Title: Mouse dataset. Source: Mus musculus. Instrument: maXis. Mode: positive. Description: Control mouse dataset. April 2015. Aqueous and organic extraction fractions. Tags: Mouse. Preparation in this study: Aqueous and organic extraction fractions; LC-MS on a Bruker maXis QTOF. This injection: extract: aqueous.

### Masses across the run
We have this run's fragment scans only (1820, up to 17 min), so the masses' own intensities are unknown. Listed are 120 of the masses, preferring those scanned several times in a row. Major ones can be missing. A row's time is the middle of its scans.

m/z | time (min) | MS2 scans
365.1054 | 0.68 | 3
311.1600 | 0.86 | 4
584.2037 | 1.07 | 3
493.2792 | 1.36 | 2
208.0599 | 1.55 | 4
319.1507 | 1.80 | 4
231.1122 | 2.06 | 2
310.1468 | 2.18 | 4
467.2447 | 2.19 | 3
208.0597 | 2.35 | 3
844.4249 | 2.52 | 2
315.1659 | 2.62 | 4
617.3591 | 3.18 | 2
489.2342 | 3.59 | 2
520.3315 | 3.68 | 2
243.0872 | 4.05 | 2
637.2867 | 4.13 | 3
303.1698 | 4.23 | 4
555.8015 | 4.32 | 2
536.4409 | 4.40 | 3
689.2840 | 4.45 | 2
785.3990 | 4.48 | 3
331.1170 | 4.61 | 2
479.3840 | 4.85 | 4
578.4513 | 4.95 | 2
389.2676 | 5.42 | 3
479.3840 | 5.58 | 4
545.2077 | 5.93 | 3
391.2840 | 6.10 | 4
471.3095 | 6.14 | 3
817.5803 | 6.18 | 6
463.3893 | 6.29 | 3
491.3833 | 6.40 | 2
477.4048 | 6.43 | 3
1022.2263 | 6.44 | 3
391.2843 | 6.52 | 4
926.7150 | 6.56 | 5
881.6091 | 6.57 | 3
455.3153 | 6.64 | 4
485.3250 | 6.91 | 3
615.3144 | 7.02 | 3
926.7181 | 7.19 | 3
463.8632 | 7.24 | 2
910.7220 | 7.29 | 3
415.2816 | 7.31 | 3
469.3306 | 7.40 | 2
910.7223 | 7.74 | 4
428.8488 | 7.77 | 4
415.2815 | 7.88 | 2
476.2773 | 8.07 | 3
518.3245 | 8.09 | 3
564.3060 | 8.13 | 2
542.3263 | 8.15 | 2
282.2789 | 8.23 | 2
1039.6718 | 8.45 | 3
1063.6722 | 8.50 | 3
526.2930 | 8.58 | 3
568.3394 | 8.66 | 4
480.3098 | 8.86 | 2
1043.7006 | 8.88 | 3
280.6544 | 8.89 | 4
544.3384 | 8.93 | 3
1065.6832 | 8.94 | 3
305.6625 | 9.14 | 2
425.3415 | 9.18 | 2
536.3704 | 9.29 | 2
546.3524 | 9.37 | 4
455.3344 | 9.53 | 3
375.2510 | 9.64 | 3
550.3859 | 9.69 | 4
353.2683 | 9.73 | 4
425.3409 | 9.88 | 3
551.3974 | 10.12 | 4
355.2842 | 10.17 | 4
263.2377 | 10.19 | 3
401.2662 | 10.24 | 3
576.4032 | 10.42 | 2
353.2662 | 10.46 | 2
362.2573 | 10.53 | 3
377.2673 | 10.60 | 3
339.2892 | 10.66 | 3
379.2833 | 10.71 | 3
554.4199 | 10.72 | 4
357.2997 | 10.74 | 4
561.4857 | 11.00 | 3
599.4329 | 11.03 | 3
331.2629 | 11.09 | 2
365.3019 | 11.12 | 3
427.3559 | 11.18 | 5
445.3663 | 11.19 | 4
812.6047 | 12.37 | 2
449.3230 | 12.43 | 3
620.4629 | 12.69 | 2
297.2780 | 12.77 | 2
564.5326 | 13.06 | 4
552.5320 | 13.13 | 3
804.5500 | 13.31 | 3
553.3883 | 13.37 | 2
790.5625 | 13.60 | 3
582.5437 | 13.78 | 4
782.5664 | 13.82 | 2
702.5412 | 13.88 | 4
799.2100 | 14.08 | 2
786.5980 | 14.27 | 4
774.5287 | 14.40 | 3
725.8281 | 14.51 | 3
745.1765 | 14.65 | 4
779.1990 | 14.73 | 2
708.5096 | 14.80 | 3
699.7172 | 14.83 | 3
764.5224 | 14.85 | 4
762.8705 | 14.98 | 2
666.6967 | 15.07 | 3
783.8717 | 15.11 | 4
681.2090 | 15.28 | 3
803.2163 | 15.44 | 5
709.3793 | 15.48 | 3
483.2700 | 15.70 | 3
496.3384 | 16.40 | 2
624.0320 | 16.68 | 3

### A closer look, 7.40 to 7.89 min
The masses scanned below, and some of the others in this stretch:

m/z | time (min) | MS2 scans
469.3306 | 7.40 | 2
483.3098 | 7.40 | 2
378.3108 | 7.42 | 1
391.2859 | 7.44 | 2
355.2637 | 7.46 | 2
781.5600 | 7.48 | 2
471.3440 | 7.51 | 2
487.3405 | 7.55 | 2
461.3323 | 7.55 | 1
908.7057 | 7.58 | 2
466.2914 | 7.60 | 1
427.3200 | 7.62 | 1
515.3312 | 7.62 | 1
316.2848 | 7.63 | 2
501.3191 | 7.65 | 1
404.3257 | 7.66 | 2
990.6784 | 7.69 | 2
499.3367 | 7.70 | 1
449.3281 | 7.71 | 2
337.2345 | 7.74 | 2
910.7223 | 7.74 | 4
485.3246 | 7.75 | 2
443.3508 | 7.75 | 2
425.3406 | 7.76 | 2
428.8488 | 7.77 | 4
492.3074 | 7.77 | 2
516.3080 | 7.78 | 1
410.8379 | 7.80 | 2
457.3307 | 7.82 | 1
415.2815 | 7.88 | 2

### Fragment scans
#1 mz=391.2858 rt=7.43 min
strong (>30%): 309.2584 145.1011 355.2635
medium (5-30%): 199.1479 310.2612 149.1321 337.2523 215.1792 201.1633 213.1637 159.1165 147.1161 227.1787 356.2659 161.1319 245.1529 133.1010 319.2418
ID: Putatively 12-Ketolithocholic acid (C24H38O4, [M+H]+): O=C(O)CCC(C)C1CCC2C3CCC4CC(O)CCC4(C)C3CC(=O)C12C.
Fragment ions: m/z 133.1010 C10H13+; m/z 145.1011 C11H13+; m/z 147.1161 C11H15+; m/z 149.1321 C11H17+; m/z 159.1165 C12H15+; m/z 161.1319 C12H17+; m/z 199.1479 C15H19+; m/z 201.1633 C15H21+; m/z 213.1637 C16H21+; m/z 215.1792 C16H23+; m/z 227.1787 C17H23+; m/z 245.1529 C16H21O2+; m/z 319.2418 C24H31+; m/z 337.2523 C24H33O+ (loss of 3 H2O); m/z 355.2635 C24H35O2+ (loss of 2 H2O)

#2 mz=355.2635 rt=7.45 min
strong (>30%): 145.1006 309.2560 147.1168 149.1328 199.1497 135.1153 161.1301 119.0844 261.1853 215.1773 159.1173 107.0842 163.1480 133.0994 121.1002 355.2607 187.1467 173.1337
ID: Comes out with scan 1, and the two masses fit one molecule, C24H38O4, as [M+H]+ there and [M+H-2H2O]+ here. The ion is then C24H35O2+.
Fragment ions: m/z 107.0842 C8H11+; m/z 119.0844 C9H11+; m/z 121.1002 C9H13+; m/z 135.1153 C10H15+; m/z 145.1006 C11H13+; m/z 147.1168 C11H15+; m/z 149.1328 C11H17+; m/z 163.1480 C12H19+; m/z 187.1467 C14H19+; m/z 215.1773 C16H23+; m/z 261.1853 C17H25O2+ (loss of C7H10); m/z 309.2560 C23H33+ (loss of CH2O2); m/z 355.2607 C24H35O2+ precursor

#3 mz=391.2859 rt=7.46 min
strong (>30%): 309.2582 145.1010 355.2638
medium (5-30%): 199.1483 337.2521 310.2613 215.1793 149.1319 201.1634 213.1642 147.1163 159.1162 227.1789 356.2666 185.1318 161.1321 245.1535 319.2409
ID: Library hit: 12-Ketolithocholic acid; C24H38O4; [M+H]+; CC(CCC(=O)O)C1CCC2C3CCC4CC(O)CCC4(C)C3CC(=O)C12C.
Fragment ions: m/z 145.1010 C11H13+; m/z 147.1163 C11H15+; m/z 149.1319 C11H17+; m/z 159.1162 C12H15+; m/z 161.1321 C12H17+; m/z 185.1318 C14H17+; m/z 199.1483 C15H19+; m/z 201.1634 C15H21+; m/z 213.1642 C16H21+; m/z 215.1793 C16H23+; m/z 227.1789 C17H23+; m/z 245.1535 C16H21O2+; m/z 309.2582 C23H33+; m/z 319.2409 C24H31+; m/z 337.2521 C24H33O+ (loss of 3 H2O); m/z 355.2638 C24H35O2+ (loss of 2 H2O)

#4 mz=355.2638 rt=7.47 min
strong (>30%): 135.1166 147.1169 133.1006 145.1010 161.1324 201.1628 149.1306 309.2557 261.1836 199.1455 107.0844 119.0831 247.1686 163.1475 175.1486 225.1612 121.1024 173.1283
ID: Elutes with scan 1, and the two masses fit one molecule, C24H38O4, as [M+H]+ there and [M+H-2H2O]+ here. The ion is then C24H35O2+.
Fragment ions: m/z 107.0844 C8H11+; m/z 133.1006 C10H13+; m/z 135.1166 C10H15+; m/z 145.1010 C11H13+; m/z 147.1169 C11H15+; m/z 161.1324 C12H17+; m/z 163.1475 C12H19+; m/z 201.1628 C15H21+; m/z 247.1686 C16H23O2+; m/z 261.1836 C17H25O2+ (loss of C7H10); m/z 309.2557 C23H33+ (loss of CH2O2)

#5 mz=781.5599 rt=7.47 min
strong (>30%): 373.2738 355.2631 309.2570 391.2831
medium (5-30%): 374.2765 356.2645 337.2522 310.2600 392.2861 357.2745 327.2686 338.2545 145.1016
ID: Elutes with scan 1, and together they fit one molecule, C24H38O4, as [M+H]+ there and [2M+H]+ here. That would make the ion C48H77O8+.
Fragment ions: m/z 309.2570 C23H33+; m/z 327.2686 C23H35O+; m/z 337.2522 C24H33O+; m/z 355.2631 C24H35O2+; m/z 373.2738 C24H37O3+; m/z 391.2831 C24H39O4+

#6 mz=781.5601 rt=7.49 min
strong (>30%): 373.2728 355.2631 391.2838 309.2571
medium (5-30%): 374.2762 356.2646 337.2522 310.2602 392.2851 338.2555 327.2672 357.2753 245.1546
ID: Appears at about the same time as scan 1, and the two masses fit one molecule, C24H38O4, as [M+H]+ there and [2M+H]+ here. So this ion is probably C48H77O8+.
Fragment ions: m/z 309.2571 C23H33+; m/z 327.2672 C23H35O+; m/z 337.2522 C24H33O+; m/z 355.2631 C24H35O2+; m/z 357.2753 C24H37O2+; m/z 373.2728 C24H37O3+; m/z 391.2838 C24H39O4+

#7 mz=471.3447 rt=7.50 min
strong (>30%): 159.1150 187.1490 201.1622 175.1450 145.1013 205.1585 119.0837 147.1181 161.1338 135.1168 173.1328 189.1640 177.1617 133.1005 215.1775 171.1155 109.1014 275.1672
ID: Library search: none. No formula scored well. By mass alone: 171.1155 C13H15+, 145.1013 C11H13+, 135.1168 C10H15+, 133.1005 C10H13+, 109.1014 C8H13+.

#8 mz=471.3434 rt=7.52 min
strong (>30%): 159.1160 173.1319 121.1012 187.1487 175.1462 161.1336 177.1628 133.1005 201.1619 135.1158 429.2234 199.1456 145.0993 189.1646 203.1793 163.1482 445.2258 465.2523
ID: Best ion formula, uncertain: C28H48NaO4+. (p = 0.66).
Fragment ions: m/z 121.1012 C9H13+; m/z 133.1005 C10H13+; m/z 135.1158 C10H15+; m/z 159.1160 C12H15+; m/z 163.1482 C12H19+; m/z 173.1319 C13H17+; m/z 177.1628 C13H21+; m/z 201.1619 C15H21+; m/z 203.1793 C15H23+
Ranked candidates for C28H48O4 [M+Na]+: Typhasterol, CC(C)C(C)C(O)C(O)C(C)C1CCC2C3CC(=O)C4CC(O)CCC4(C)C3CCC12C, p=0.11; other, p=0.89

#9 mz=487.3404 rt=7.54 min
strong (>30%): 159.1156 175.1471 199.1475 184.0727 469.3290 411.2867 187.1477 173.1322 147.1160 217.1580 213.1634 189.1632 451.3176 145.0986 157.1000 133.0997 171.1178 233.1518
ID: C30H47O5+ fits the precursor's mass; [M+H]+ of C30H46O5. Structure not assigned.
Fragment ions: m/z 133.0997 C10H13+; m/z 147.1160 C11H15+; m/z 157.1000 C12H13+; m/z 159.1156 C12H15+; m/z 173.1322 C13H17+; m/z 175.1471 C13H19+; m/z 187.1477 C14H19+; m/z 189.1632 C14H21+; m/z 199.1475 C15H19+; m/z 213.1634 C16H21+; m/z 217.1580 C15H21O+; m/z 233.1518 C15H21O2+; m/z 411.2867 C27H39O3+ (loss of C3H8O2); m/z 451.3176 C30H43O3+ (loss of 2 H2O); m/z 469.3290 C30H45O4+ (loss of H2O)

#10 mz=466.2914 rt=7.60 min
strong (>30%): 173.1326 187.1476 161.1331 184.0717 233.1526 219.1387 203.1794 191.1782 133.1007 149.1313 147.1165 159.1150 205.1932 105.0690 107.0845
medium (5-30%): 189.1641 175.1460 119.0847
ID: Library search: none. No formula scored well. By mass alone: 173.1326 C13H17+, 149.1313 C11H17+, 147.1165 C11H15+, 133.1007 C10H13+, 119.0847 C9H11+, 107.0845 C8H11+, 105.0690 C8H9+.

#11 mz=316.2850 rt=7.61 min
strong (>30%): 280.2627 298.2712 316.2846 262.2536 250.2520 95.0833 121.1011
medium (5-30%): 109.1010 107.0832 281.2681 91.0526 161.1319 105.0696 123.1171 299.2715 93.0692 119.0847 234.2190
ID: Ion formula C18H38NO3+; adduct and structure open. (p = 0.93).
Fragment ions: m/z 93.0692 C7H9+; m/z 105.0696 C8H9+; m/z 109.1010 C8H13+; m/z 119.0847 C9H11+; m/z 121.1011 C9H13+; m/z 123.1171 C9H15+; m/z 161.1319 C12H17+; m/z 250.2520 C17H32N+; m/z 280.2627 C18H34NO+ (loss of 2 H2O); m/z 298.2712 C18H36NO2+ (loss of H2O); m/z 316.2846 C18H38NO3+ precursor

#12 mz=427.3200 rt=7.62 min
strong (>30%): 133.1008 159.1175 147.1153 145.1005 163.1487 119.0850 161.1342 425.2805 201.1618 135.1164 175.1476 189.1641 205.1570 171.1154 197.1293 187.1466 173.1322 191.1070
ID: Ion formula C28H43O3+; adduct and structure open. (p = 0.98).
Fragment ions: m/z 119.0850 C9H11+; m/z 133.1008 C10H13+; m/z 135.1164 C10H15+; m/z 145.1005 C11H13+; m/z 147.1153 C11H15+; m/z 171.1154 C13H15+; m/z 173.1322 C13H17+; m/z 175.1476 C13H19+; m/z 187.1466 C14H19+; m/z 189.1641 C14H21+; m/z 191.1070 C12H15O2+; m/z 201.1618 C15H21+; m/z 205.1570 C14H21O+

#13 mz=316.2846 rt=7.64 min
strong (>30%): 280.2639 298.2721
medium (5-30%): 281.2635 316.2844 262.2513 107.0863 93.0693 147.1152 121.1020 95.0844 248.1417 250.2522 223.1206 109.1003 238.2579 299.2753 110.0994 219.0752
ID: Best ion formula, uncertain: C18H38NO3+. (p = 0.80).
Fragment ions: m/z 93.0693 C7H9+; m/z 95.0844 C7H11+; m/z 109.1003 C8H13+; m/z 250.2522 C17H32N+; m/z 262.2513 C18H32N+ (loss of 3 H2O); m/z 280.2639 C18H34NO+ (loss of 2 H2O); m/z 298.2721 C18H36NO2+ (loss of H2O); m/z 316.2844 C18H38NO3+ precursor
Ranked candidates for C18H37NO3 [M+H]+: Prosopine, CC(O)CCCCCCCCCCC1CCC(O)C(CO)N1, p=0.11; other, p=0.89

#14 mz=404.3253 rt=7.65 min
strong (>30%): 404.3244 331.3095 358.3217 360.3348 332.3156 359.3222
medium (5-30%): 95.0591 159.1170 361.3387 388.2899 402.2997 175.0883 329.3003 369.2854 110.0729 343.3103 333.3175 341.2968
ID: Likely formula C24H41N3O2 ([M+H]+, ion C24H42N3O2+). (p = 0.92).
Fragment ions: m/z 95.0591 C5H7N2+; m/z 159.1170 C12H15+; m/z 331.3095 C22H39N2+ (loss of C2H3NO2); m/z 343.3103 C23H39N2+ (loss of CH3NO2); m/z 358.3217 C23H40N3+ (loss of CH2O2); m/z 360.3348 C23H42N3+ (loss of CO2); m/z 404.3244 C24H42N3O2+ precursor
Ranked candidates for C24H41N3O2 [M+H]+: CCCCCCCCC=CCCCCCCCC1NC(C(=O)O)Cc2[nH]cnc21 (in silico), p=0.20; other, p=0.80

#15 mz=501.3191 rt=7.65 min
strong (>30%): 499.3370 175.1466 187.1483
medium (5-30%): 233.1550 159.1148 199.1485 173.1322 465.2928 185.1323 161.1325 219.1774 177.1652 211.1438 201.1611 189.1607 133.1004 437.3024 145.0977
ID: Best ion formula, uncertain: C30H45O6+.

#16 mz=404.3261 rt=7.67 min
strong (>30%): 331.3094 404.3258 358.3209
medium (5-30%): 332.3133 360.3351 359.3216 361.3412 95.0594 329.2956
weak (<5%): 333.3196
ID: Likely formula C24H41N3O2 ([M+H]+, ion C24H42N3O2+). (p = 0.94). Likely class: Carboxylic acids and derivatives.
Fragment ions: m/z 95.0594 C5H7N2+; m/z 329.2956 C22H37N2+ (loss of C2H5NO2); m/z 331.3094 C22H39N2+ (loss of C2H3NO2); m/z 358.3209 C23H40N3+ (loss of CH2O2); m/z 360.3351 C23H42N3+ (loss of CO2); m/z 404.3258 C24H42N3O2+ precursor
Ranked candidates for C24H41N3O2 [M+H]+: CCCCCCCCC=CCCCCCCCC1NC(C(=O)O)Cc2[nH]cnc21 (in silico), p=0.20; other, p=0.80

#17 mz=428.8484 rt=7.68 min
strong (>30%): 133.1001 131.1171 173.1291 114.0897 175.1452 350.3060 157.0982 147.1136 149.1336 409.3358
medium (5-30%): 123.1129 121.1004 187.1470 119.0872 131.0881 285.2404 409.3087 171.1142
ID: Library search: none. No formula scored well. By mass alone: 133.1001 C10H13+, 121.1004 C9H13+.

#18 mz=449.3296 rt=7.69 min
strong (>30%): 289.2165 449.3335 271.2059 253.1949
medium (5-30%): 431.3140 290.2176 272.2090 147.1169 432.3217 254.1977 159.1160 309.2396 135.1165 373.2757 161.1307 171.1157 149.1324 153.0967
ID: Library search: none. No formula scored well. By mass alone: 171.1157 C13H15+, 159.1160 C12H15+, 149.1324 C11H17+, 147.1169 C11H15+, 135.1165 C10H15+.

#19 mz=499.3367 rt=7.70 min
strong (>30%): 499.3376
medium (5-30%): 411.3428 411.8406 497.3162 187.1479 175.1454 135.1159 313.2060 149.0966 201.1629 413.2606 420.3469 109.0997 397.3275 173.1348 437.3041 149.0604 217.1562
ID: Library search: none. No formula scored well. By mass alone: 135.1159 C10H15+.

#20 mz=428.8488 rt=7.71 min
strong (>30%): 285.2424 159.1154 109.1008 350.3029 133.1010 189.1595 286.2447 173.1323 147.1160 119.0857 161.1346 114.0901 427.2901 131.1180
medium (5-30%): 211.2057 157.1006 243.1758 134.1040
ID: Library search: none. No formula scored well. By mass alone: 173.1323 C13H17+, 159.1154 C12H15+, 157.1006 C12H13+, 147.1160 C11H15+, 133.1010 C10H13+, 131.1180 C6H15N2O+, 119.0857 C9H11+, 109.1008 C8H13+.

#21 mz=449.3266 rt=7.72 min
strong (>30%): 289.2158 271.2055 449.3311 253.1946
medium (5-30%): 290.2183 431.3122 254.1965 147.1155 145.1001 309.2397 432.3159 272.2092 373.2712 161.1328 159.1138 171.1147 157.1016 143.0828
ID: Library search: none. No formula scored well. By mass alone: 161.1328 C12H17+, 147.1155 C11H15+, 145.1001 C11H13+.

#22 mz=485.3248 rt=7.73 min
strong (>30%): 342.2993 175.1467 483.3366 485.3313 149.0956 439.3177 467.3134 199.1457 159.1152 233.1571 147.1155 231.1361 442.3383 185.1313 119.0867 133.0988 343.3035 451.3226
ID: Ion formula C30H45O5+; adduct and structure open.

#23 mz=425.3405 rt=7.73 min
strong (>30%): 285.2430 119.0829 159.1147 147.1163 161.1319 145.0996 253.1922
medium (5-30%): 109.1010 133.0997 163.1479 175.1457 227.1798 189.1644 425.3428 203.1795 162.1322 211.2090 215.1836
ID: Best ion formula, uncertain: C29H45O2+. Much of the strong signal is not assigned to this ion.

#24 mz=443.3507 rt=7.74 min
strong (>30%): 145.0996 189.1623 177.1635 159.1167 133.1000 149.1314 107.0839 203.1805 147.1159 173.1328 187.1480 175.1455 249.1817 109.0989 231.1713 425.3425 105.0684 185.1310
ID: Ion formula C29H47O3+; adduct and structure open. (p = 1.00).
Fragment ions: m/z 133.1000 C10H13+; m/z 145.0996 C11H13+; m/z 147.1159 C11H15+; m/z 149.1314 C11H17+; m/z 159.1167 C12H15+; m/z 173.1328 C13H17+; m/z 177.1635 C13H21+; m/z 185.1310 C14H17+; m/z 187.1480 C14H19+; m/z 189.1623 C14H21+

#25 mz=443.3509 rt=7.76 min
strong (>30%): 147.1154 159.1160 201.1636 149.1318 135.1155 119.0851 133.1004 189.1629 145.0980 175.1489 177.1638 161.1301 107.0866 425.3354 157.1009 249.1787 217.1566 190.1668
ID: Best ion formula, uncertain: C29H47O3+.

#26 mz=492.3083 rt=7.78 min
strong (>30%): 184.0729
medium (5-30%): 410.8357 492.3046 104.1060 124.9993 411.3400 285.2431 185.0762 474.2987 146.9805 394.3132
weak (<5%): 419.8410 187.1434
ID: A weak lead: LPC 16:2, C24H46NO7P, [M+H]+. A better scan would help confirm this. (p = 0.52).
Fragment ions: m/z 104.1060 C5H14NO+; m/z 124.9993 C2H6O4P+; m/z 184.0729 C5H15NO4P+; m/z 474.2987 C24H45NO6P+ (loss of H2O); m/z 492.3046 C24H47NO7P+ precursor

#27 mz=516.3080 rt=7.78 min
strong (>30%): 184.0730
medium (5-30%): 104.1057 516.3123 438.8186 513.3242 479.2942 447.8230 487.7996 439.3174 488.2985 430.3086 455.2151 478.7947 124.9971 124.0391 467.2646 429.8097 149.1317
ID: A weak lead: LPC 18:4, C26H46NO7P, [M+H]+. (p = 0.61).
Fragment ions: m/z 104.1057 C5H14NO+; m/z 124.0391 C6H6NO2+; m/z 149.1317 C11H17+; m/z 184.0730 C5H15NO4P+; m/z 430.3086 C23H45NO4P+ (loss of C3H2O3); m/z 516.3123 C26H47NO7P+ precursor

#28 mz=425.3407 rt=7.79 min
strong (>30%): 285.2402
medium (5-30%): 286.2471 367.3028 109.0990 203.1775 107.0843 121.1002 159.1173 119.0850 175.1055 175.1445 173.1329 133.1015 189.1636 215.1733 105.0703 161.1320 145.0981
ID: Best ion formula, uncertain: C29H45O2+. A better scan would help confirm this. Much of the strong signal is not assigned to this ion.

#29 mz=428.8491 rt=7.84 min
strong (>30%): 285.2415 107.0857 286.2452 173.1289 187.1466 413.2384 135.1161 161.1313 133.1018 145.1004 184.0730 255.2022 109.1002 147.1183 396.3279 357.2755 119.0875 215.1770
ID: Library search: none. No formula scored well. By mass alone: 161.1313 C12H17+, 145.1004 C11H13+, 135.1161 C10H15+, 109.1002 C8H13+, 107.0857 C8H11+.

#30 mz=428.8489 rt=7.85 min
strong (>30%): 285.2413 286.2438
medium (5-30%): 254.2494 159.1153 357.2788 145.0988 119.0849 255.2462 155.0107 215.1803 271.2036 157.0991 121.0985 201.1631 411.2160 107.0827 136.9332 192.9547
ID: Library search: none. No formula scored well. By mass alone: 159.1153 C12H15+, 119.0849 C9H11+.

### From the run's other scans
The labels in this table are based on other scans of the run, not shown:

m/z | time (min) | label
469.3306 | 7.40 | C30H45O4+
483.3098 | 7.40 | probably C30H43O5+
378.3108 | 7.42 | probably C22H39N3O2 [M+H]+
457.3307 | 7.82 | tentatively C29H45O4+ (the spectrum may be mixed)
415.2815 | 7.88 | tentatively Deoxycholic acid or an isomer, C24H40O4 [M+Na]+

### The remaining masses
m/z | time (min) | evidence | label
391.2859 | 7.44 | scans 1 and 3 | putatively 12-Ketolithocholic acid, C24H38O4 [M+H]+
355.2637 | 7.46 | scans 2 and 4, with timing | probably [M+H-2H2O]+ of the molecule that gives 391.2859 (putatively 12-Ketolithocholic acid)
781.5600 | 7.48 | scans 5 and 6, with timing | probably [2M+H]+ of the molecule that gives 391.2859 (putatively 12-Ketolithocholic acid)
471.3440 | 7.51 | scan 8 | tentatively C28H48NaO4+
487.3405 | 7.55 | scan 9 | probably C30H46O5 [M+H]+
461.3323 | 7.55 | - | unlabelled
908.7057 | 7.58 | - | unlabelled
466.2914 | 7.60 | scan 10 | unlabelled
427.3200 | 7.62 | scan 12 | C28H43O3+
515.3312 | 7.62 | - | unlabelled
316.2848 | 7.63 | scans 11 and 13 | C18H38NO3+
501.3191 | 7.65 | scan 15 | tentatively C30H45O6+
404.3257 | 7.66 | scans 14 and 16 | probably C24H41N3O2 [M+H]+
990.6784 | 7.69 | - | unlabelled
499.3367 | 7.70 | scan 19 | unlabelled
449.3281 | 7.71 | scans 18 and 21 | unlabelled
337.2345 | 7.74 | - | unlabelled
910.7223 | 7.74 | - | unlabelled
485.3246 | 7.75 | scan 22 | probably C30H45O5+
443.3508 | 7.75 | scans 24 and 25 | C29H47O3+
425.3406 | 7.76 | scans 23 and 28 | tentatively C29H45O2+ (the spectrum may be mixed)
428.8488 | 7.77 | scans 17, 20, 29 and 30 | unlabelled
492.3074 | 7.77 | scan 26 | tentatively LPC 16:2, C24H46NO7P [M+H]+
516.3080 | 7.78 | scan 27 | tentatively LPC 18:4, C26H46NO7P [M+H]+
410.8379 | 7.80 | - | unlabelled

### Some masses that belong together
- At 7.44 min, 3 masses probably come from one molecule, putatively 12-Ketolithocholic acid (C24H38O4): 391.2859 [M+H]+, 355.2637 [M+H-2H2O]+ and 781.5600 [2M+H]+.